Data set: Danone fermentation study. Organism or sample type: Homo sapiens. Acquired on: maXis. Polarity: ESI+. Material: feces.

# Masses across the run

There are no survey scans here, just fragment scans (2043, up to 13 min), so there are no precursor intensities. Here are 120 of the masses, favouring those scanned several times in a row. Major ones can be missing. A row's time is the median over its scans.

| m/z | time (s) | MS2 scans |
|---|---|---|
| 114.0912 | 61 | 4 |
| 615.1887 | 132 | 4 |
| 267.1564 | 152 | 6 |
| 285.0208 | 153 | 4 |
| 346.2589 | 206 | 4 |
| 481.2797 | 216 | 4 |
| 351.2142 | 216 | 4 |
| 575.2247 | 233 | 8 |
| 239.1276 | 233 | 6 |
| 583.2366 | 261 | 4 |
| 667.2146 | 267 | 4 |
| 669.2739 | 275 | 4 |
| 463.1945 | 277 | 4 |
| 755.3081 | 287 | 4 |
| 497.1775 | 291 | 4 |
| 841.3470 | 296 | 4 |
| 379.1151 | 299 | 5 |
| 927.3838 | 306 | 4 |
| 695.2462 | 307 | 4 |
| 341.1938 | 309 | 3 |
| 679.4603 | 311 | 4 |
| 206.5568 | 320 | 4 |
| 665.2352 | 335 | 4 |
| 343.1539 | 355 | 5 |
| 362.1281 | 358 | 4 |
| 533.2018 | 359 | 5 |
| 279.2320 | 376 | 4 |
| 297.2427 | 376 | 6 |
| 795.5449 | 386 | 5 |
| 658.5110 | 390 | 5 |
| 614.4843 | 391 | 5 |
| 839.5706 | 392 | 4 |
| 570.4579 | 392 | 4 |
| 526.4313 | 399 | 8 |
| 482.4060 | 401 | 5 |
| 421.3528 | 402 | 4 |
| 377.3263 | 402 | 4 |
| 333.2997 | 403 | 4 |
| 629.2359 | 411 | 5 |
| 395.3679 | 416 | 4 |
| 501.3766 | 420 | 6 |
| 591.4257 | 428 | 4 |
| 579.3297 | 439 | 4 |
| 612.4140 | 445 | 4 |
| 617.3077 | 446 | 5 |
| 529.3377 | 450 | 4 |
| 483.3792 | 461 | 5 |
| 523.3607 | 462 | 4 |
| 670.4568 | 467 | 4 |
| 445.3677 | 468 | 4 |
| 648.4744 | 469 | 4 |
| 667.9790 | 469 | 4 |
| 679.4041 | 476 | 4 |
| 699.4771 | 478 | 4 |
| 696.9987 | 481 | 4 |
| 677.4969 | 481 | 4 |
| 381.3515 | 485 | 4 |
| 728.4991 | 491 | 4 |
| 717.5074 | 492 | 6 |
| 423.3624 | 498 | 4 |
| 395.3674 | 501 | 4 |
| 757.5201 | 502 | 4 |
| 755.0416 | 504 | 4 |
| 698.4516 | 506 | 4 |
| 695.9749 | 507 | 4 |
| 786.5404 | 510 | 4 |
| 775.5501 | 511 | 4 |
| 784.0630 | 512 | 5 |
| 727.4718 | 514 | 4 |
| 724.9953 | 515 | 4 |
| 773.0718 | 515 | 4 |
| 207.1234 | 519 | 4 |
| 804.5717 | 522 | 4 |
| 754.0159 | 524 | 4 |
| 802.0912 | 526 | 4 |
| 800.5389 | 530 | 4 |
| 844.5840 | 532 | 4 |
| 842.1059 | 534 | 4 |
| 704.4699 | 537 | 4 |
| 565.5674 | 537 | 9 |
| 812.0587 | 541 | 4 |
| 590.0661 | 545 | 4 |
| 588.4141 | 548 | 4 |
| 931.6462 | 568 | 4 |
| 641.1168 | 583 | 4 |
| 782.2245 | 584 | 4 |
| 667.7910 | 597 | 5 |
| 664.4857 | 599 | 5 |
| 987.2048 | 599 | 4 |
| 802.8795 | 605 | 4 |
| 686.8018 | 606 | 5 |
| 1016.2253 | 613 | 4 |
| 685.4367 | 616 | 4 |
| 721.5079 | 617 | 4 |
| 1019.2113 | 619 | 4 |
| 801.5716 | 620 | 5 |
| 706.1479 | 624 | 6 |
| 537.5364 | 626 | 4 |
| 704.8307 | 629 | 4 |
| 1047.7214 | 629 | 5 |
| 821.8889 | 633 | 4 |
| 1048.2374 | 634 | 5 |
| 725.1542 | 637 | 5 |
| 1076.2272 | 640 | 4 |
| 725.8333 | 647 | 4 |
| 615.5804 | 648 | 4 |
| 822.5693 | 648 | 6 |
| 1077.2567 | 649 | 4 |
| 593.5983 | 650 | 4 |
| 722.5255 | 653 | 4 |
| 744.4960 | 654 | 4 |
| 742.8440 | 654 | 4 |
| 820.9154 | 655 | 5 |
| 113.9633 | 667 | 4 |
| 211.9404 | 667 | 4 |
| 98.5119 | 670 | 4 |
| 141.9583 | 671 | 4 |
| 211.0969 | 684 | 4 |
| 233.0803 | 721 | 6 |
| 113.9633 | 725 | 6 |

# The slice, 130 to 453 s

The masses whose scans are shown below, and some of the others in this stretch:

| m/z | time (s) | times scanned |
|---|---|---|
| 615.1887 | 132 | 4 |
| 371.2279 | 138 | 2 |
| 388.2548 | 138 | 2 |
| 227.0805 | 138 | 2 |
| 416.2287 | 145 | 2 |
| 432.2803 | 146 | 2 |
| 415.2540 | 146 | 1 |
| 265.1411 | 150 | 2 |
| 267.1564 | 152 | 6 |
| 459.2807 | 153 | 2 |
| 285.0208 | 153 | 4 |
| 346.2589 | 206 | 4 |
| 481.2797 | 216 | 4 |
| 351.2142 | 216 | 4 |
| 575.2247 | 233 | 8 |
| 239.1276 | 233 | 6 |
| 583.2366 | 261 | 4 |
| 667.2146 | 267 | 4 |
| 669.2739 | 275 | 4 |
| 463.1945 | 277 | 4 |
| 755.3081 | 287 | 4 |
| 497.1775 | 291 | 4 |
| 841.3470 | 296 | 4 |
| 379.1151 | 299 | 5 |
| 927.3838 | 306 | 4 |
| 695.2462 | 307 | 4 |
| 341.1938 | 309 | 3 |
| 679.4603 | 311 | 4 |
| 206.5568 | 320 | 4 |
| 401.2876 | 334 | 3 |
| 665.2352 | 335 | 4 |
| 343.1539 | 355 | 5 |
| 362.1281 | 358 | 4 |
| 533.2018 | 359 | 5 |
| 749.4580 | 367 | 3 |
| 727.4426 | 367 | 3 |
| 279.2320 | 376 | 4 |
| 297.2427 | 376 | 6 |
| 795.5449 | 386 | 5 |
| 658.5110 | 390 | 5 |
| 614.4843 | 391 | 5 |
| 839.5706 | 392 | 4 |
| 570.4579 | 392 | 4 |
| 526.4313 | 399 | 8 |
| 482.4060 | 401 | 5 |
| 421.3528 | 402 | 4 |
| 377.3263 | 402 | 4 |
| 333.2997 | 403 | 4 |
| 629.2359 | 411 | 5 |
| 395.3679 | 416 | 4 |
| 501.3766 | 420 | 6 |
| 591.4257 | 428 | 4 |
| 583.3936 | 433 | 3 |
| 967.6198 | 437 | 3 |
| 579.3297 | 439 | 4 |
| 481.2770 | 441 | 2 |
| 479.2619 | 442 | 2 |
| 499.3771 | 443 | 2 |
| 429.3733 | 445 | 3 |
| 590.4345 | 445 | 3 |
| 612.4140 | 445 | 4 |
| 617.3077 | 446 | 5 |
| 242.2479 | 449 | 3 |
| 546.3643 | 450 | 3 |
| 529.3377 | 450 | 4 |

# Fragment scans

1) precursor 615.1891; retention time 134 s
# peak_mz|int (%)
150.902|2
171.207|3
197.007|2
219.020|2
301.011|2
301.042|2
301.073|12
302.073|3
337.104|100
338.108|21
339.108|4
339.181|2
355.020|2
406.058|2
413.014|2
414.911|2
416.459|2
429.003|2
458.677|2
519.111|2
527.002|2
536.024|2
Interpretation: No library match. Formula: undetermined.

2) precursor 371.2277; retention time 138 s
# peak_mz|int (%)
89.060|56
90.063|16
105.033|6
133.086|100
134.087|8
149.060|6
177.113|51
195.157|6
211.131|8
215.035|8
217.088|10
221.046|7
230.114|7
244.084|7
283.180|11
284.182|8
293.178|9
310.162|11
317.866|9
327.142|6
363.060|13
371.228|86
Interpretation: Tentative composition C16H35O9+.
Fragment ions: 89.060 C4H9O2+; 105.033 C7H5O+; 133.086 C6H13O3+; 149.060 C9H9O2+; 177.113 C8H17O4+; 371.228 precursor

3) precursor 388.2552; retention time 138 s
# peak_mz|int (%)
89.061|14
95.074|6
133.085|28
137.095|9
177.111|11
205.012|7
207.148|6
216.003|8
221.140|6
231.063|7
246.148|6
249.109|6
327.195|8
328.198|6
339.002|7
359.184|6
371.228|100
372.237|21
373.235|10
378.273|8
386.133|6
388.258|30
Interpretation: Likely Octaethylene glycol, OCCOCCOCCOCCOCCOCCOCCOCCO (C16H34O9, [M+NH4]+). A better scan would help confirm this.
Fragment ions: 137.095 C9H13O+; 328.198 C13H30NO8+ (C3H8O lost); 371.228 C16H35O9+ (NH3 lost); 388.258 precursor
Structure candidates for C16H34O9 [M+NH4]+, most likely first: Octaethylene glycol, OCCOCCOCCOCCOCCOCCOCCOCCO (0.78); something else (0.22)

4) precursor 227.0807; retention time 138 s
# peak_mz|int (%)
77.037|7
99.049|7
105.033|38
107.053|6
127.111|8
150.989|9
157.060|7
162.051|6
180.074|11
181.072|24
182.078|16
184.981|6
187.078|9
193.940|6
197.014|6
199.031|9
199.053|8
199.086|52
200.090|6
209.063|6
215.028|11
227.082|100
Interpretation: Tentative composition C13H11N2O2+.

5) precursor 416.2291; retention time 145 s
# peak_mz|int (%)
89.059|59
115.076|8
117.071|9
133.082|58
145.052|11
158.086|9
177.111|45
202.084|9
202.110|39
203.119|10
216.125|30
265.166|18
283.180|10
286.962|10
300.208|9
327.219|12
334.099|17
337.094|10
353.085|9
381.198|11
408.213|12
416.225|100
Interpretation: Composition C20H34NO8+; not identified further. A better scan would help confirm this.

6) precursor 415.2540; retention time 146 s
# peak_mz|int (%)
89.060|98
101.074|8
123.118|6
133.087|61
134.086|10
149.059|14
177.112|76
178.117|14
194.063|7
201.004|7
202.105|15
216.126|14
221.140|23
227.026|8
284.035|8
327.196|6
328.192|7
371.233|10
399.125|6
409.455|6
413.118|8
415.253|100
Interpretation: Likely Nonaethylene glycol, OCCOCCOCCOCCOCCOCCOCCOCCOCCO (C18H38O10, [M+H]+). A better scan would help confirm this.
Fragment ions: 89.060 C4H9O2+ from *CCOCCO; 133.087 C6H13O3+ from *CCOCCOCCO; 149.059 C9H9O2+; 177.112 C8H17O4+ from *CCOCCOCCOCCO; 415.253 precursor
Structure candidates for C18H38O10 [M+H]+, most likely first: Nonaethylene glycol, OCCOCCOCCOCCOCCOCCOCCOCCOCCO (0.77); OCCOCCOCCOCC(COCCO)COCCOCCOCCO (0.05); OCCOCCOCCOCCOCCOCC(O)CCC(CO)(CO)CO (0.03); something else (0.15)

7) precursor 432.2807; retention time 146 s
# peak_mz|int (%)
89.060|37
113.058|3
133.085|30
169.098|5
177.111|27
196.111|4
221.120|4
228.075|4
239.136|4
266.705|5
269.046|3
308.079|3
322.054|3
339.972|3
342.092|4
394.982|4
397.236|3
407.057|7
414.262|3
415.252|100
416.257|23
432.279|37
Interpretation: Elutes with scan 6, and together they fit one molecule, C18H38O10, as [M+H]+ there and [M+NH4]+ here. Tentatively Nonaethylene glycol, OCCOCCOCCOCCOCCOCCOCCOCCOCCO (C18H38O10, [M+NH4]+). This ion alone may not settle the call.
Fragment ions: 89.060 C4H9O2+; 133.085 C6H13O3+; 415.252 C18H39O10+ (NH3 lost); 432.279 precursor

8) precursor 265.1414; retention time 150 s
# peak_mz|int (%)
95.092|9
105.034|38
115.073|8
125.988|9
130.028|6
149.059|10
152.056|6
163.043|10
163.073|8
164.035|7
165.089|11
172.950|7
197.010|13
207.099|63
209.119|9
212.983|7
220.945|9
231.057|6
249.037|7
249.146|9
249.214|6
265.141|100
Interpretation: Tentative composition C13H22NaO4+.
Fragment ions: 105.034 C7H5O+; 163.073 C8H12NaO2+; 165.089 C8H14NaO2+; 207.099 C10H16NaO3+ (C3H6O lost); 265.141 precursor

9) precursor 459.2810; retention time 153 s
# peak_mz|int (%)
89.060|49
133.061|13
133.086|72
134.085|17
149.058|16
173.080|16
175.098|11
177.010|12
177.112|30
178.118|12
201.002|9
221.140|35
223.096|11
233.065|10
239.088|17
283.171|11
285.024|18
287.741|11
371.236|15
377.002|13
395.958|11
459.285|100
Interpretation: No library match. Formula: undetermined. By mass alone: 89.060 C4H9O2+.

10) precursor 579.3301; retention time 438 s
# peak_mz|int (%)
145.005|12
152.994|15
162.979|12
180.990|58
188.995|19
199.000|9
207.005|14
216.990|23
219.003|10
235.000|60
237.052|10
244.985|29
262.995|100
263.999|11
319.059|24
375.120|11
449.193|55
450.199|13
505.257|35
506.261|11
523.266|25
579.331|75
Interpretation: Tentative composition C28H52O10P+.
Fragment ions: 145.005 C5H6O3P+; 152.994 C3H6O5P+; 162.979 C4H4O5P+; 180.990 C4H6O6P+; 188.995 C6H6O5P+; 199.000 C4H8O7P+; 207.005 C6H8O6P+; 216.990 C7H6O6P+; 235.000 C7H8O7P+; 237.052 C8H14O6P+; 244.985 C8H6O7P+; 262.995 C8H8O8P+; 449.193 C20H34O9P+; 505.257 C24H42O9P+ (C4H10O lost); 523.266 C24H44O10P+ (C4H8 lost); 579.331 precursor

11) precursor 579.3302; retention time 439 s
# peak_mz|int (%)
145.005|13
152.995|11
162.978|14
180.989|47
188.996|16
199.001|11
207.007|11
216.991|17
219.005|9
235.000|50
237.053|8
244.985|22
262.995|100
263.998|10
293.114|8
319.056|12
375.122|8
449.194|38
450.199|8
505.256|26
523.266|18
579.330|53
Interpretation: Tentative composition C28H52O10P+.
Fragment ions: 145.005 C5H6O3P+; 152.995 C3H6O5P+; 162.978 C4H4O5P+; 180.989 C4H6O6P+; 199.001 C4H8O7P+; 219.005 C7H8O6P+; 235.000 C7H8O7P+; 237.053 C8H14O6P+; 244.985 C8H6O7P+; 262.995 C8H8O8P+; 293.114 C12H22O6P+; 449.194 C20H34O9P+; 505.256 C24H42O9P+ (C4H10O lost); 523.266 C24H44O10P+ (C4H8 lost); 579.330 precursor

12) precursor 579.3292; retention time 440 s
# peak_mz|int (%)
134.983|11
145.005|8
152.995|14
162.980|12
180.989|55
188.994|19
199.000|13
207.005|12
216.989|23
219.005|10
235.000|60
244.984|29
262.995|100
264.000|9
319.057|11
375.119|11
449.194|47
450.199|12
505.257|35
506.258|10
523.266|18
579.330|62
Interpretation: Tentative composition C28H52O10P+.
Fragment ions: 134.983 C3H4O4P+; 145.005 C5H6O3P+; 152.995 C3H6O5P+; 180.989 C4H6O6P+; 188.994 C6H6O5P+; 199.000 C4H8O7P+; 207.005 C6H8O6P+; 216.989 C7H6O6P+; 219.005 C7H8O6P+; 235.000 C7H8O7P+; 244.984 C8H6O7P+; 262.995 C8H8O8P+; 449.194 C20H34O9P+; 505.257 C24H42O9P+ (C4H10O lost); 523.266 C24H44O10P+ (C4H8 lost); 579.330 precursor

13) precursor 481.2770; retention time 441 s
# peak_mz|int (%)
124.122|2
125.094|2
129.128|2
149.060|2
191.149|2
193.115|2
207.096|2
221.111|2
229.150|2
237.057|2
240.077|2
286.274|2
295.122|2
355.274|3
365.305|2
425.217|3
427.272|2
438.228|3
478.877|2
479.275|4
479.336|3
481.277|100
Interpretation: Composition C24H42NaO8+; not identified further. This ion alone may not settle the call.

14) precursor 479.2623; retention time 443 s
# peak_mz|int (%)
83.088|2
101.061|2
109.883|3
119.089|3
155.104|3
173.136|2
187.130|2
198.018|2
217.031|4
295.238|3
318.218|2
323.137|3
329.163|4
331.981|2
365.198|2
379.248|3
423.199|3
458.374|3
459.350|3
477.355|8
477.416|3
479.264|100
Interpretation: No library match. Formula: undetermined. Mass differences fit C4H8 to 423.199.

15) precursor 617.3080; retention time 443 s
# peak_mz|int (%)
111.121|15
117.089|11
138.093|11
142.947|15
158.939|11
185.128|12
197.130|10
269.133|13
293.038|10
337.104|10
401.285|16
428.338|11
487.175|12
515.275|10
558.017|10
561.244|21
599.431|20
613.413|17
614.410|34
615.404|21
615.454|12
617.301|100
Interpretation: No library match. Formula: undetermined. Mass differences fit C4H8 to 561.244.

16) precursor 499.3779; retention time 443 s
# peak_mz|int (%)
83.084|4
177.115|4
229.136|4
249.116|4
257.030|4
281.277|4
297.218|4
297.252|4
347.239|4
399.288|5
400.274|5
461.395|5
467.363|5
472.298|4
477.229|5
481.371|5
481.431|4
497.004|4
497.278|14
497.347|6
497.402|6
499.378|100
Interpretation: Tentative composition C30H52NaO4+. A better scan would help confirm this.

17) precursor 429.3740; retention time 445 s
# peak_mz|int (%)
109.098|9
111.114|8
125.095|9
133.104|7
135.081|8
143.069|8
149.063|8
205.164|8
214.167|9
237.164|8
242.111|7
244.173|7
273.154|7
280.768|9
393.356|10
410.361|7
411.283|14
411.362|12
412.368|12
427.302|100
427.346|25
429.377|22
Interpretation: Composition C29H49O2+; not identified further. A better scan would help confirm this. Much of the strong signal is not assigned to this ion.

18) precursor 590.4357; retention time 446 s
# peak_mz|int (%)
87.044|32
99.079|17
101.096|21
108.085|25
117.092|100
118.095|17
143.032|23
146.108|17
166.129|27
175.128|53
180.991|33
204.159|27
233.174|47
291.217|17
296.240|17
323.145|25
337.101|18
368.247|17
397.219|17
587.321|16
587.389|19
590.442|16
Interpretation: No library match. Formula: undetermined. By mass alone: 117.092 C6H13O2+, 87.044 C4H7O2+.

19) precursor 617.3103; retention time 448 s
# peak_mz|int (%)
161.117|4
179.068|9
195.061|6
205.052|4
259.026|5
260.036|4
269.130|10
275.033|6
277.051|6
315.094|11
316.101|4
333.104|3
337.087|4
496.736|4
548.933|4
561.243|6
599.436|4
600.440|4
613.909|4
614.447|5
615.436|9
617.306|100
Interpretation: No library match. Formula: undetermined. By mass alone: 161.117 C8H17O3+.

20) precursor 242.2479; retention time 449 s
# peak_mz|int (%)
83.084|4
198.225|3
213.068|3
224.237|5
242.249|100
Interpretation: C15H32NO+; most likely C15H31NO as [M+H]+. No structure assigned.
Fragment ions: 83.084 C6H11+; 224.237 C15H30N+ (H2O lost); 242.249 precursor
Structure candidates for C15H31NO [M+H]+, most likely first: octapinol, CCCC(CCC)CC1CCN(CCO)CC1 (0.28); CCCCCCCCCC1CC(O)CC(C)N1 (0.14); CCCCCCC1CCCC(CC(O)CC)N1 (in silico) (0.04); something else (0.54)

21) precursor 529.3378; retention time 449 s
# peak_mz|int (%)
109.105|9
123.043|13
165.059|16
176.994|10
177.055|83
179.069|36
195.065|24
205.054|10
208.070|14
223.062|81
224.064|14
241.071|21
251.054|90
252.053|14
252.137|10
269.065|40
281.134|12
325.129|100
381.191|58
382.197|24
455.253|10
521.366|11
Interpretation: Tentative composition C28H49O9+.

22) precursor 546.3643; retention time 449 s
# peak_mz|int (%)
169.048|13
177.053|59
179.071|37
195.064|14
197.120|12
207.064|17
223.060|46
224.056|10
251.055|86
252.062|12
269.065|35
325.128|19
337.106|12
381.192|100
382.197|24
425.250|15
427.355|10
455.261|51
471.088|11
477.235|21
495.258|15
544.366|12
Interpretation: Tentative composition C28H52NO9+. This ion alone may not settle the call.

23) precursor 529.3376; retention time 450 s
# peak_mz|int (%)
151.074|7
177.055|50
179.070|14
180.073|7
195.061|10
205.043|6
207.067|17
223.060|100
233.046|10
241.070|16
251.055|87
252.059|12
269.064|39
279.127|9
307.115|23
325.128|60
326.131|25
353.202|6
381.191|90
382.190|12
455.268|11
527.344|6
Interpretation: Tentative composition C28H49O9+.
Fragment ions: 177.055 C10H9O3+; 179.070 C10H11O3+; 223.060 C11H11O5+; 241.070 C11H13O6+; 251.055 C12H11O6+; 269.064 C12H13O7+

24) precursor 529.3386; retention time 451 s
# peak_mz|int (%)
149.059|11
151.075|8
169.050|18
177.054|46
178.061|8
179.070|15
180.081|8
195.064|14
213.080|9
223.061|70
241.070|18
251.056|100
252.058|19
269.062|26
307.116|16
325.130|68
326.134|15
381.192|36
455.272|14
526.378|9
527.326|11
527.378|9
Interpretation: Tentative composition C28H49O9+.
Fragment ions: 149.059 C9H9O2+; 151.075 C9H11O2+; 177.054 C10H9O3+; 179.070 C10H11O3+; 195.064 C10H11O4+; 223.061 C11H11O5+; 241.070 C11H13O6+; 251.056 C12H11O6+

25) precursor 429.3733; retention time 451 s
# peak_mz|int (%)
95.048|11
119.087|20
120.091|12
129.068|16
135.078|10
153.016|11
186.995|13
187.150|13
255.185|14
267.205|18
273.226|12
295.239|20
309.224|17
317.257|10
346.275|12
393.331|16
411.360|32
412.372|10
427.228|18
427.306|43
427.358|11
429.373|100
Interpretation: Tentative composition C29H49O2+. Much of the strong signal is not assigned to this ion.

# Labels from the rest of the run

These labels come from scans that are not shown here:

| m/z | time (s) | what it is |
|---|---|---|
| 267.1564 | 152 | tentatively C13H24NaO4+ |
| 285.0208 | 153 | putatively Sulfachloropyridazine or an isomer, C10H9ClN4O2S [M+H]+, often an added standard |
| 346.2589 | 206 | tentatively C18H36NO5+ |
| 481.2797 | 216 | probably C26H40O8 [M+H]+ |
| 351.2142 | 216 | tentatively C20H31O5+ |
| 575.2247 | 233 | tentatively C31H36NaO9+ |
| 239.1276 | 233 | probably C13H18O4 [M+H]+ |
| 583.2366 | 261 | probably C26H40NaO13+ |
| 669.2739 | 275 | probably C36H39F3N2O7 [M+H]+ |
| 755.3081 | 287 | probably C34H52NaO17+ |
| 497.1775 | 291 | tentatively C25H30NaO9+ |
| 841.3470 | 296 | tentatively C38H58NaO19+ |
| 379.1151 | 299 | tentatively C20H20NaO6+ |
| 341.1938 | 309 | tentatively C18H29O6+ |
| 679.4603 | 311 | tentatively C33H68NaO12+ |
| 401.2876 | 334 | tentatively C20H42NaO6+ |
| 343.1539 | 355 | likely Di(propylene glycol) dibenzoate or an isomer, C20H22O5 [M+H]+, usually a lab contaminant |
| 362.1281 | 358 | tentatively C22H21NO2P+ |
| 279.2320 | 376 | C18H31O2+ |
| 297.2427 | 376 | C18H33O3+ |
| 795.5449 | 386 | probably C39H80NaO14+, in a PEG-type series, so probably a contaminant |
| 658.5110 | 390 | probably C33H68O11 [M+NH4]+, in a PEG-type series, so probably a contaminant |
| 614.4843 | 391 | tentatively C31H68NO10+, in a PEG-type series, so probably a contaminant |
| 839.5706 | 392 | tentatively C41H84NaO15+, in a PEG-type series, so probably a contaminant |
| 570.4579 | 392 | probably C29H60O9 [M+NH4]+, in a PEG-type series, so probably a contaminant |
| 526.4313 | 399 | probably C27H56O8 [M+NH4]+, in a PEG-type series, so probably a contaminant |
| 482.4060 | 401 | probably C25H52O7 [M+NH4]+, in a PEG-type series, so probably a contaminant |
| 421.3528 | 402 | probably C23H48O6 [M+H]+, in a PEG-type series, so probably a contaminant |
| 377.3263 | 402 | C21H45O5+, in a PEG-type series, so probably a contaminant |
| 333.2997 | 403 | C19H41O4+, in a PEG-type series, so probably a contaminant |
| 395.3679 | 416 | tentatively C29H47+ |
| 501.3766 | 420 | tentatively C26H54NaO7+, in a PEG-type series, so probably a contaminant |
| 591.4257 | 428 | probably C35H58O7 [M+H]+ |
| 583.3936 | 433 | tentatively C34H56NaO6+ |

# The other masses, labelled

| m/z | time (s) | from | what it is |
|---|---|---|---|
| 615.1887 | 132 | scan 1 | no label |
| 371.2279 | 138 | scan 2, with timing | probably [M+H]+ of the molecule that gives 388.2548 (likely Octaethylene glycol), usually a lab contaminant |
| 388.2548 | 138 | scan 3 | likely Octaethylene glycol, C16H34O9 [M+NH4]+, usually a lab contaminant |
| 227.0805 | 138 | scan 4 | tentatively C13H11N2O2+ |
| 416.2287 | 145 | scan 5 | probably C20H34NO8+ |
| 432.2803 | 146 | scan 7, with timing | probably [M+NH4]+ of the molecule that gives 415.2540 (likely Nonaethylene glycol), usually a lab contaminant |
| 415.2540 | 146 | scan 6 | likely Nonaethylene glycol, C18H38O10 [M+H]+, usually a lab contaminant |
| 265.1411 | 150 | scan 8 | tentatively C13H22NaO4+ |
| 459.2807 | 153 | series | likely an ethoxylated polymer, in a series 44.026 Da apart in neutral mass |
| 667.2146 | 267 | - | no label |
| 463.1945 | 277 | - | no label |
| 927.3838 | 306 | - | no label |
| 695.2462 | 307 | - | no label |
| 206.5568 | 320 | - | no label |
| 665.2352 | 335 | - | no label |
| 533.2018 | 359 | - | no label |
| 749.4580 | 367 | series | likely an ethoxylated polymer, in a series 44.026 Da apart in neutral mass |
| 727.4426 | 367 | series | likely an ethoxylated polymer, in a series 44.026 Da apart in neutral mass |
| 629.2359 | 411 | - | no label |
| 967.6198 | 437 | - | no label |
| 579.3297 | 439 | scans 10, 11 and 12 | tentatively C28H52O10P+ |
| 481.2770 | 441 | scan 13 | probably C24H42NaO8+ |
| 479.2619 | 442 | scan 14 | no label |
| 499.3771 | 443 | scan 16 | tentatively C30H52NaO4+ |
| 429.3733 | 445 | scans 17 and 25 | probably C29H49O2+ (the spectrum may be mixed) |
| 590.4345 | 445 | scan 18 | no label |
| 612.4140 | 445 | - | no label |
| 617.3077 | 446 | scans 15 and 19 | no label |
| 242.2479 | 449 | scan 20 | probably C15H31NO [M+H]+ |
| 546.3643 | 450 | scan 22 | tentatively C28H52NO9+ |
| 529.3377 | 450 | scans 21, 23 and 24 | tentatively C28H49O9+ |

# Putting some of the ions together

- At 138 s, 2 masses probably come from one molecule, likely Octaethylene glycol (C16H34O9), usually a lab contaminant: 388.2548 [M+NH4]+ and 371.2279 [M+H]+.
- At 146 s, 2 masses probably come from one molecule, likely Nonaethylene glycol (C18H38O10), usually a lab contaminant: 415.2540 [M+H]+ and 432.2803 [M+NH4]+.